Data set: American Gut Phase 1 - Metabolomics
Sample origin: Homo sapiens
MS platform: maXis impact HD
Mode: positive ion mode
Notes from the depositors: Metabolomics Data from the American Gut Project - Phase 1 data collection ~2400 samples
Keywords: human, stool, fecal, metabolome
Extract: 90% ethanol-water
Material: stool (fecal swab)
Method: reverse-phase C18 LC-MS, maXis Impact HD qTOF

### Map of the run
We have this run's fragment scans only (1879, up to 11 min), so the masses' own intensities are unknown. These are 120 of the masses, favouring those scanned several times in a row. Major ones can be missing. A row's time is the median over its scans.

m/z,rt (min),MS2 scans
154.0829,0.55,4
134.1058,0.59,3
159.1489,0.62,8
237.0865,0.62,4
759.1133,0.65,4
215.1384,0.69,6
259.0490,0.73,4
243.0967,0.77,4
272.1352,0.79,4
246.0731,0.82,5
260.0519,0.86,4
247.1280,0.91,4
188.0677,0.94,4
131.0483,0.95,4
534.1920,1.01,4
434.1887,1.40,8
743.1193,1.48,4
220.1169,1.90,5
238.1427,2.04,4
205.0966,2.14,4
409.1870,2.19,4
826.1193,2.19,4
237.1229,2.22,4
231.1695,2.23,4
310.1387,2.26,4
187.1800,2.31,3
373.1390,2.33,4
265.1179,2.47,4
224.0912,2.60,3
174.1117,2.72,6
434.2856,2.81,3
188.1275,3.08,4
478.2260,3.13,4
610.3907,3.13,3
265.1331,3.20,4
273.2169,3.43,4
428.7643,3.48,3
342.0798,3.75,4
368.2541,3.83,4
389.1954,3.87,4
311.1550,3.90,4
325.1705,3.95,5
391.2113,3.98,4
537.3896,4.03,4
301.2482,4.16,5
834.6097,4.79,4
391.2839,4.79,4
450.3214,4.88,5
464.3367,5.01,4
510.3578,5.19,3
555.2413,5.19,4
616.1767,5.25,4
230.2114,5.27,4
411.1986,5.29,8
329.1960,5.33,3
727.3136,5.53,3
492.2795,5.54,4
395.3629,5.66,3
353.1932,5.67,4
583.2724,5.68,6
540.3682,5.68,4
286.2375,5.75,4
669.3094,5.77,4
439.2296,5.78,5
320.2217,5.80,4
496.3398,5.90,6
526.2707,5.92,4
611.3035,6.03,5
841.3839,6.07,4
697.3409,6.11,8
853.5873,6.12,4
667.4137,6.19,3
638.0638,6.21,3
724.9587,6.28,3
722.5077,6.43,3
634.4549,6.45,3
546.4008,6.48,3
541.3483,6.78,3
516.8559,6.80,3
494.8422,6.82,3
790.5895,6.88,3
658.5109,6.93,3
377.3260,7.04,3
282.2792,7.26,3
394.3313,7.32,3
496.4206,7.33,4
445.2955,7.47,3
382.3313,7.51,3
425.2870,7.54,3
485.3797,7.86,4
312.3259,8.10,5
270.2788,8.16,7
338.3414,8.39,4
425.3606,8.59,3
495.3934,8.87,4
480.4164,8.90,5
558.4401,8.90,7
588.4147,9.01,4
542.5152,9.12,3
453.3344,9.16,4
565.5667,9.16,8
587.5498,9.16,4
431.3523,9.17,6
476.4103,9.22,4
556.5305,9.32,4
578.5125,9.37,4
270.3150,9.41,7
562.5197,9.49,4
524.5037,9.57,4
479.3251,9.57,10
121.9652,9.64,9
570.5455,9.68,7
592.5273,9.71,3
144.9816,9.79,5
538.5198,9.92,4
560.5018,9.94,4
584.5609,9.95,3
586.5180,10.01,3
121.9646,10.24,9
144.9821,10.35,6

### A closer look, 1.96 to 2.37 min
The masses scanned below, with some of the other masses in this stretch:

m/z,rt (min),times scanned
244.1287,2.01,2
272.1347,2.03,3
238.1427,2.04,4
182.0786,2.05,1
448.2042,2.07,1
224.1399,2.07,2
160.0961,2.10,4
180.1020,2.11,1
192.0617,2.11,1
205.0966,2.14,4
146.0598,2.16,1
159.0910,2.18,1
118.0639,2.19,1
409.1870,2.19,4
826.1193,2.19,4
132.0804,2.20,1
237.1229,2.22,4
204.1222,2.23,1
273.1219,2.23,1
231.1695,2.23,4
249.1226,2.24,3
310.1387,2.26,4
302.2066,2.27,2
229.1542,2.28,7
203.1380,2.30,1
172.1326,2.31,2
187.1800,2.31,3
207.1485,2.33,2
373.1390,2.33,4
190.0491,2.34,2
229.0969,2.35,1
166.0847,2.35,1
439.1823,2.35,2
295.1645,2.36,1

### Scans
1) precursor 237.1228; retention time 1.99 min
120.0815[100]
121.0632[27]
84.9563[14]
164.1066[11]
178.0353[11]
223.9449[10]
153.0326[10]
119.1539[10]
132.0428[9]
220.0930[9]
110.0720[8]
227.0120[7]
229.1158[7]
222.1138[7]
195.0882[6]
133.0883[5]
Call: Ion formula probably C12H17N2O3+.

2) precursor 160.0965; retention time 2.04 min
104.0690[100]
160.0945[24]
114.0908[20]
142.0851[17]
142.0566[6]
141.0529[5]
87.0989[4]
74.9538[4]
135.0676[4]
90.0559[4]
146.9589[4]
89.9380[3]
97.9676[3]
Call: Ion C7H14NO3+, likely [M+H]+ of C7H13NO3; structure open. Likely class: Carboxylic acids and derivatives. This scan alone may not settle the call.
Assigned peaks:
104.0690 = C4H10NO2+ (loss of C3H4O)
114.0908 = C6H12NO+ (loss of CH2O2)
142.0851 = C7H12NO2+ (loss of H2O)
160.0945 = C7H14NO3+ precursor

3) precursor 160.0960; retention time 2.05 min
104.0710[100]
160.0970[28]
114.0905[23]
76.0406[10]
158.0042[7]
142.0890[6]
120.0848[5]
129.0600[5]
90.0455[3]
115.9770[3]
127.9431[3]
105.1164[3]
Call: Ion C7H14NO3+, likely [M+H]+ of C7H13NO3; structure open. This scan alone may not settle the call.
Assigned peaks:
104.0710 = C4H10NO2+ (loss of C3H4O)
114.0905 = C6H12NO+ (loss of CH2O2)
160.0970 = C7H14NO3+ precursor

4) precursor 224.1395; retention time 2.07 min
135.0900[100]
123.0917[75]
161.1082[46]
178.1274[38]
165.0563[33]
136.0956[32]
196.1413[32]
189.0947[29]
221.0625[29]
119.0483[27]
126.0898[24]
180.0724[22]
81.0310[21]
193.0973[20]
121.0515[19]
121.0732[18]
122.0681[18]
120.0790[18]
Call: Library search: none. No confident formula. Mass differences fit CH5N to 193.0973. Fragments with one fitting formula: 123.0917 C7H11N2+.

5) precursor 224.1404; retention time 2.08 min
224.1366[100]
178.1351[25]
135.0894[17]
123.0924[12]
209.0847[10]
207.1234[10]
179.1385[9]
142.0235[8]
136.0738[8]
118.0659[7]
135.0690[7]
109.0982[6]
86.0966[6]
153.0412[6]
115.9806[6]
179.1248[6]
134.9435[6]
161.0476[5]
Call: Ion formula probably C11H18N3O2+. This spectrum alone may not be enough to confirm it.

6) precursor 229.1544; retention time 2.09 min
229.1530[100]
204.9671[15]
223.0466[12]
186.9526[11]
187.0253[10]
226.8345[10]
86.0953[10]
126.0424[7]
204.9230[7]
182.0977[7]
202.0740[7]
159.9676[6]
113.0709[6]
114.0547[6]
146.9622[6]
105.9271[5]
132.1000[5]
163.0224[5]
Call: Ion formula C11H21N2O3+; adduct and structure open. This scan alone may not settle the call.

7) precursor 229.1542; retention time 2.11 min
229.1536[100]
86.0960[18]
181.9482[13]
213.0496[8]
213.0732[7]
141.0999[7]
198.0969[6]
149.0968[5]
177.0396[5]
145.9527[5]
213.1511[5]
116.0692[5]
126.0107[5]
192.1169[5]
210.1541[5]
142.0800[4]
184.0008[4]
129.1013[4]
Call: Ion formula C11H21N2O3+; adduct and structure open. This scan alone may not settle the call.

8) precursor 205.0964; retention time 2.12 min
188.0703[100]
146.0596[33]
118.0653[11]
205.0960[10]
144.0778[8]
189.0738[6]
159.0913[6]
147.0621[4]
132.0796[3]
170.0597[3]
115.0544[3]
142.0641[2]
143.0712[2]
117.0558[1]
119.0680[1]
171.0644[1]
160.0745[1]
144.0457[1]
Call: Level 2: Tryptophan | C11H12N2O2 | [M+H]+ | c12ccccc1[nH]cc2CC(N)C(=O)O The isomer O=C(O)CNCc1c[nH]c2ccccc12 fits about as well. Belongs to Indoles and derivatives.
Assigned peaks:
115.0544 = C9H7+ (loss of C2H6N2O2)
118.0653 = C8H8N+ (loss of C3H5NO2)
132.0796 = C9H10N+ (loss of C2H3NO2)
142.0641 = C10H8N+ (loss of CH5NO2)
146.0596 = C9H8NO+ (loss of C2H5NO)
159.0913 = C10H11N2+ (loss of CH2O2)
160.0745 = C10H10NO+ (loss of CH3NO)
170.0597 = C11H8NO+ (loss of H2O + NH3)
188.0703 = C11H10NO2+ (loss of NH3)
205.0960 = C11H13N2O2+ precursor

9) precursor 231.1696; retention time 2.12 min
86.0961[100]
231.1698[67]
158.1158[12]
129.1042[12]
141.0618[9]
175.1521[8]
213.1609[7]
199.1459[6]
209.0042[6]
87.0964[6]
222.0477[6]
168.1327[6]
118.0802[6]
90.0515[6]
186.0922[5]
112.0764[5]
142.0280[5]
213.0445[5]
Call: Ion C11H23N2O3+, likely [M+H]+ of C11H22N2O3; structure open. Likely class: Carboxylic acids and derivatives.
Assigned peaks:
86.0961 = C5H12N+ (loss of C6H11NO3)
158.1158 = C8H16NO2+ (loss of C3H7NO)
231.1698 = C11H23N2O3+ precursor

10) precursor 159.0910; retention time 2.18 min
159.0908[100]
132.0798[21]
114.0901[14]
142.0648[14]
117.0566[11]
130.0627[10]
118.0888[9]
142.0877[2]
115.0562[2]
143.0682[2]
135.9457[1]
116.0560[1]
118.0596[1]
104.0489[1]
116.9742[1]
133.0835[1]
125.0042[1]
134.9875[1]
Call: Ion formula C10H11N2+; adduct and structure open.
Assigned peaks:
104.0489 = C7H6N+ (loss of C3H5N)
117.0566 = C8H7N+•
132.0798 = C9H10N+ (loss of HCN)
142.0648 = C10H8N+ (loss of NH3)
159.0908 = C10H11N2+ precursor

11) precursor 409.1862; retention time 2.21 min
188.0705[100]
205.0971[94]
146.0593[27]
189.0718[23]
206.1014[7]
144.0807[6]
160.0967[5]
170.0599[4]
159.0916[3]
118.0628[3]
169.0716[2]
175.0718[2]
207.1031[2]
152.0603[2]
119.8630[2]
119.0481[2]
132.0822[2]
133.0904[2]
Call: Elutes with scan 8, and the two masses fit one molecule, C11H12N2O2, as [M+H]+ there and [2M+H]+ here. That would make the ion C22H25N4O4+.
Assigned peaks:
144.0807 = C10H10N+
146.0593 = C9H8NO+
160.0967 = C7H14NO3+
170.0599 = C11H8NO+
188.0705 = C11H10NO2+
205.0971 = C11H13N2O2+

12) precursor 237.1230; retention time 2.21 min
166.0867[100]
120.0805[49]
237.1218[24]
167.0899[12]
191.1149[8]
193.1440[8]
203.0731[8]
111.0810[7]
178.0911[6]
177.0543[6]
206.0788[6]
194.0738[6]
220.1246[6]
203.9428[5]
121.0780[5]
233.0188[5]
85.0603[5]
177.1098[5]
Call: Ion formula C12H17N2O3+; adduct and structure open.

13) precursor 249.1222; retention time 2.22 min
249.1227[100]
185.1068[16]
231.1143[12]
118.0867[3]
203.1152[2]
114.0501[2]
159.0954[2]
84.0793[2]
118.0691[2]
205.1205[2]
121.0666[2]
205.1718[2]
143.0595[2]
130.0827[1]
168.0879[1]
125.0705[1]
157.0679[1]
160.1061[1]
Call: Ion formula probably C13H17N2O3+.

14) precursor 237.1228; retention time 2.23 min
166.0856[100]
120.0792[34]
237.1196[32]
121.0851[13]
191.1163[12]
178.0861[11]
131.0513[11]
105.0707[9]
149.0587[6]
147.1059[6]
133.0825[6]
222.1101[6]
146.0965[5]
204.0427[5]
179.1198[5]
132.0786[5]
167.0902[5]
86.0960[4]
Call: Ion C12H17N2O3+, likely [M+H]+ of C12H16N2O3; structure open. Likely class: Carboxylic acids and derivatives.
Assigned peaks:
86.0960 = C5H12N+ (loss of C7H5NO3)
120.0792 = C8H10N+ (loss of C4H7NO3)
146.0965 = C10H12N+ (loss of C2H5NO3)
149.0587 = C9H9O2+ (loss of C3H8N2O)
166.0856 = C9H12NO2+ (loss of C3H5NO)
178.0861 = C10H12NO2+ (loss of C2H5NO)
191.1163 = C11H15N2O+ (loss of CH2O2)
237.1196 = C12H17N2O3+ precursor
Candidates for C12H16N2O3 [M+H]+, with the chance of each:
Ala-phe, CC(N)C(=O)NC(Cc1ccccc1)C(=O)O, p=0.44
beta-Ala-Phe, NCCC(=O)NC(Cc1ccccc1)C(=O)O, p=0.22
none of these, p=0.34

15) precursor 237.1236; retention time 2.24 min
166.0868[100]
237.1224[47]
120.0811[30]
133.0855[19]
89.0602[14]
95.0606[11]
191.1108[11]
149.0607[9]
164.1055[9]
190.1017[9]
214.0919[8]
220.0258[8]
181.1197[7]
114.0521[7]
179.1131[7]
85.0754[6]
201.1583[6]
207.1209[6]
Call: Ion C12H17N2O3+, likely [M+H]+ of C12H16N2O3; structure open.

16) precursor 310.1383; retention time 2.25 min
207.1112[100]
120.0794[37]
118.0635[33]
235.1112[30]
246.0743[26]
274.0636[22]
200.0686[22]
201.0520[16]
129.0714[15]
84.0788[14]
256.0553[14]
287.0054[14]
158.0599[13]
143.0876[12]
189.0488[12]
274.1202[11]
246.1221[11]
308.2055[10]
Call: Ion C14H20N3O5+, likely [M+H]+ of C14H19N3O5; structure open. This scan alone may not settle the call.
Assigned peaks:
118.0635 = C8H8N+ (loss of C6H12N2O5)
120.0794 = C8H10N+ (loss of C6H10N2O5)
158.0599 = C10H8NO+ (loss of C4H12N2O4)
189.0488 = C6H9N2O5+ (loss of C8H11N)
200.0686 = C12H10NO2+
207.1112 = C11H15N2O2+ (loss of C3H5NO3)
246.0743 = C13H12NO4+
246.1221 = C13H16N3O2+ (loss of CH2O2 + H2O)
Candidates for C14H19N3O5 [M+H]+, with the chance of each:
Ser-Phe-Gly, NC(CO)C(=O)NC(Cc1ccccc1)C(=O)NCC(=O)O, p=0.25
Phe-Ser-Gly, NC(Cc1ccccc1)C(=O)NC(CO)C(=O)NCC(=O)O, p=0.06
none of these, p=0.69

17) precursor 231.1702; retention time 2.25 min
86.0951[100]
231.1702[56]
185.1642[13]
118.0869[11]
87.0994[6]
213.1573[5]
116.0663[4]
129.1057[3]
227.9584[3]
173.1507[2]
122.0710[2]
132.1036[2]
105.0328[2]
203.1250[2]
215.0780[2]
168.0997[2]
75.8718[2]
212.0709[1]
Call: Ion C11H23N2O3+, likely [M+H]+ of C11H22N2O3; structure open. Likely class: Carboxylic acids and derivatives. This scan alone may not settle the call.
Assigned peaks:
86.0951 = C5H12N+ (loss of C6H11NO3)
185.1642 = C10H21N2O+ (loss of CH2O2)
213.1573 = C11H21N2O2+ (loss of H2O)
231.1702 = C11H23N2O3+ precursor
Candidates for C11H22N2O3 [M+H]+, with the chance of each:
Valylleucine, CC(C)CC(NC(=O)C(N)C(C)C)C(=O)O, p=0.07
ValylIsoleucine, CCC(C)C(NC(=O)C(N)C(C)C)C(=O)O, p=0.06
Leucylvaline, CC(C)CC(N)C(=O)NC(C(=O)O)C(C)C, p=0.05
CCCCNCC(=O)NC(C(=O)O)C(C)C, p=0.03
2-(5-aminopentanoylamino)-4-methylpentanoic acid, CC(C)CC(NC(=O)CCCCN)C(=O)O, p=0.03
none of these, p=0.76

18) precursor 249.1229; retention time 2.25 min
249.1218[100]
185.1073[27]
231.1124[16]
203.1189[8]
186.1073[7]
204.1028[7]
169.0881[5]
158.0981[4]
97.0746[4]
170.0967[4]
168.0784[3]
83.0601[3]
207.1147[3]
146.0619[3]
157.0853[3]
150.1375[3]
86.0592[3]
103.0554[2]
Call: Ion formula probably C13H17N2O3+.
Assigned peaks:
83.0601 = C4H7N2+ (loss of C9H10O3)
86.0592 = C4H8NO+ (loss of C9H9NO2)
97.0746 = C5H9N2+ (loss of C8H8O3)
157.0853 = C8H13O3+ (loss of C5H4N2)
169.0881 = C12H11N+•
185.1073 = C12H13N2+ (loss of CH2O2 + H2O)
231.1124 = C13H15N2O2+ (loss of H2O)
249.1218 = C13H17N2O3+ precursor

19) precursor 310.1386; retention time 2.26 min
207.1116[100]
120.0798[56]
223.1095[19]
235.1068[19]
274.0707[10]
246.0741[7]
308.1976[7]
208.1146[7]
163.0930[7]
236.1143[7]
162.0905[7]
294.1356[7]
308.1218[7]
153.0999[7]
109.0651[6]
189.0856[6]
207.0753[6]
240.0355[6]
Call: [M+H]+ of C14H19N3O5; a weak lead is Ser-Phe-Gly, NC(CO)C(=O)NC(Cc1ccccc1)C(=O)NCC(=O)O or something close to it.
Assigned peaks:
109.0651 = C7H9O+
120.0798 = C8H10N+ (loss of C6H10N2O5)
162.0905 = C10H12NO+ (loss of C4H8N2O4)
189.0856 = C7H13N2O4+ (loss of C7H7NO)
207.0753 = C10H11N2O3+ (loss of C4H9NO2)
207.1116 = C11H15N2O2+ (loss of C3H5NO3)
235.1068 = C12H15N2O3+ (loss of C2H5NO2)
246.0741 = C13H12NO4+
Candidates for C14H19N3O5 [M+H]+, with the chance of each:
Ser-Phe-Gly, NC(CO)C(=O)NC(Cc1ccccc1)C(=O)NCC(=O)O, p=0.40
Phe-Ser-Gly, NC(Cc1ccccc1)C(=O)NC(CO)C(=O)NCC(=O)O, p=0.10
none of these, p=0.50

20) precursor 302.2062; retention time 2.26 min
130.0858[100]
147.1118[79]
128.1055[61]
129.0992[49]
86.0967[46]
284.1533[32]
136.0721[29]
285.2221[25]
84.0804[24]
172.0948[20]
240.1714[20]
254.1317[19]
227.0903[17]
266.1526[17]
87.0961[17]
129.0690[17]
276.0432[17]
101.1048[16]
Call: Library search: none. Candidate ion formulas, none certain: C14H28N3O4+ 0.19. Fragments with one fitting formula: 147.1118 C6H15N2O2+, 130.0858 C6H12NO2+, 86.0967 C5H12N+, 84.0804 C5H10N+. Commonly read as 86.0967 (leucine or isoleucine immonium), 84.0804 (lysine or pipecolate immonium), though other structures fit.

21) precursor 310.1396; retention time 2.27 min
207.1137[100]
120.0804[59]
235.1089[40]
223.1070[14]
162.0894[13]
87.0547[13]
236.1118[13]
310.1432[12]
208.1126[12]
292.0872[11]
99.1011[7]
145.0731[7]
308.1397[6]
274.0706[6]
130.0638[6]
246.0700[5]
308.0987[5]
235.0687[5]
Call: Ion formula probably C14H20N3O5+.

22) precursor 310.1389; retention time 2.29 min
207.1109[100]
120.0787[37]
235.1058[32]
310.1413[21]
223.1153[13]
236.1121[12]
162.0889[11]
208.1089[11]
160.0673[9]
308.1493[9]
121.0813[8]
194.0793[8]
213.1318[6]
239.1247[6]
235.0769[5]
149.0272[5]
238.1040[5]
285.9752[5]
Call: Ion formula probably C14H20N3O5+.
Assigned peaks:
194.0793 = C10H12NO3+ (loss of C4H8N2O2)
207.1109 = C11H15N2O2+ (loss of C3H5NO3)
208.1089 = C12H16O3+•
235.1058 = C12H15N2O3+ (loss of C2H5NO2)
310.1413 = C14H20N3O5+ precursor
Candidates for C14H19N3O5 [M+H]+, with the chance of each:
Ser-Phe-Gly, NC(CO)C(=O)NC(Cc1ccccc1)C(=O)NCC(=O)O, p=0.27
Phe-Ser-Gly, NC(Cc1ccccc1)C(=O)NC(CO)C(=O)NCC(=O)O, p=0.04
CCc1nc(CCC(=O)O)cnc1CCC(=O)NCC(=O)O (in silico), p=0.03
none of these, p=0.66

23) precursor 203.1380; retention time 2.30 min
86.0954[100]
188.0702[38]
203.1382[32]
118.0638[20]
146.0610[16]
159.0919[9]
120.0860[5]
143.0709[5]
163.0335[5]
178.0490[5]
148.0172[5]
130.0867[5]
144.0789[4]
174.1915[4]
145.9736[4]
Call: Ion formula probably C9H19N2O3+. This spectrum alone may not be enough to confirm it.
Assigned peaks:
86.0954 = C5H12N+ (loss of C4H7NO3)
118.0638 = C8H8N+
203.1382 = C9H19N2O3+ precursor
Candidates for C9H18N2O3 [M+H]+, with the chance of each:
Ala-Leu, CC(C)CC(NC(=O)C(C)N)C(=O)O, p=0.16
Ala-Ile, CCC(C)C(NC(=O)C(C)N)C(=O)O, p=0.05
none of these, p=0.79

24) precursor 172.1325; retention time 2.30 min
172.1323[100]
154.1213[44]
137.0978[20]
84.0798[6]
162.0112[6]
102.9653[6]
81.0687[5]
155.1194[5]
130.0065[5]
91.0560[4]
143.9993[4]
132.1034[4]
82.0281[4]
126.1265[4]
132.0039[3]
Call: Ion C9H18NO2+, likely [M+H]+ of C9H17NO2; structure open.
Assigned peaks:
81.0687 = C6H9+ (loss of C3H9NO2)
82.0281 = C4H4NO+
84.0798 = C5H10N+ (loss of C4H8O2)
126.1265 = C8H16N+ (loss of CH2O2)
154.1213 = C9H16NO+ (loss of H2O)
172.1323 = C9H18NO2+ precursor
Candidates for C9H17NO2 [M+H]+, with the chance of each:
gabapentin, NCC1(CC(=O)O)CCCCC1, p=0.34
none of these, p=0.66

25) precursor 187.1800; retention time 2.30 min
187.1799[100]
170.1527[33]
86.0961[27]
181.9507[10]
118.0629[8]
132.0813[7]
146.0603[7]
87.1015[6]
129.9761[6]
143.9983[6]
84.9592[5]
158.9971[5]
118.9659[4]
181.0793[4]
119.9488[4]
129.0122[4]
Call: Ion C10H23N2O+, likely [M+H]+ of C10H22N2O; structure open.

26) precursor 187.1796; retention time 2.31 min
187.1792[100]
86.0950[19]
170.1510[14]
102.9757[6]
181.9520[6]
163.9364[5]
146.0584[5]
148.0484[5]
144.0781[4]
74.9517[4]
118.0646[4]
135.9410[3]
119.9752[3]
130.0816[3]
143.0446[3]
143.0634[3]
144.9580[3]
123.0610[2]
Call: Ion formula probably C10H23N2O+.

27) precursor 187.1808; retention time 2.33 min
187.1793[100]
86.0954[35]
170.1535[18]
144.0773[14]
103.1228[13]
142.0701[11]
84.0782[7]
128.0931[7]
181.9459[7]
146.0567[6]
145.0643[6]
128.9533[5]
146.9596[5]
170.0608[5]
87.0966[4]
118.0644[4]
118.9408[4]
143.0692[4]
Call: Ion C10H23N2O+, likely [M+H]+ of C10H22N2O; structure open.

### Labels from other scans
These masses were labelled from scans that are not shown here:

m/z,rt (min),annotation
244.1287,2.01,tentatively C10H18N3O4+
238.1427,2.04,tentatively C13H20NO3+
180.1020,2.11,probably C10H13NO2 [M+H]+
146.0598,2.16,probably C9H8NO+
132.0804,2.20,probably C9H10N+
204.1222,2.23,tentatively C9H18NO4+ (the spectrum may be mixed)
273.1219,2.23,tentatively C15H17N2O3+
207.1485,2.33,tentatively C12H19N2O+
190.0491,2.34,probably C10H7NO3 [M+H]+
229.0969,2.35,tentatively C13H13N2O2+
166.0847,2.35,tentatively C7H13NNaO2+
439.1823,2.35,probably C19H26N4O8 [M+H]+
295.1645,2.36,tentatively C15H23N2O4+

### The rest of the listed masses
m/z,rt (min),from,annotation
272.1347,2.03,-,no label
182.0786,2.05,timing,probably [M+Na]+ of the molecule that gives 160.0961 (C7H13NO3)
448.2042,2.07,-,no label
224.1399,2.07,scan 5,tentatively C11H18N3O2+
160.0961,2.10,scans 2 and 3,probably C7H13NO3 [M+H]+
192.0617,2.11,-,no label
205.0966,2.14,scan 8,"putatively Tryptophan or an isomer, C11H12N2O2 [M+H]+"
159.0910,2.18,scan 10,C10H11N2+
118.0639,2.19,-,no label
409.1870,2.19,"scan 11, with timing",probably [2M+H]+ of the molecule that gives 205.0966 (putatively Tryptophan or an isomer)
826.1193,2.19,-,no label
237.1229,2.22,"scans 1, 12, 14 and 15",probably C12H16N2O3 [M+H]+
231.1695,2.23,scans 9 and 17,probably C11H22N2O3 [M+H]+
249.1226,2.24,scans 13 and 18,tentatively C13H17N2O3+
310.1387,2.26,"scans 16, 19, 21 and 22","tentatively Ser-Phe-Gly or an isomer, C14H19N3O5 [M+H]+"
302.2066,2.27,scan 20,no label
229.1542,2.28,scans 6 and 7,probably C11H21N2O3+
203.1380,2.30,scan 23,tentatively C9H19N2O3+
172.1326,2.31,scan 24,probably C9H17NO2 [M+H]+
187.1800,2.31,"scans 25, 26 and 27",probably C10H22N2O [M+H]+
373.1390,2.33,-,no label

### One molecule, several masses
- At 2.10 min, 2 masses probably come from one molecule, C7H13NO3: 160.0961 [M+H]+ and 182.0786 [M+Na]+.
- At 2.14 min, 2 masses probably come from one molecule, putatively Tryptophan or an isomer (C11H12N2O2): 205.0966 [M+H]+ and 409.1870 [2M+H]+.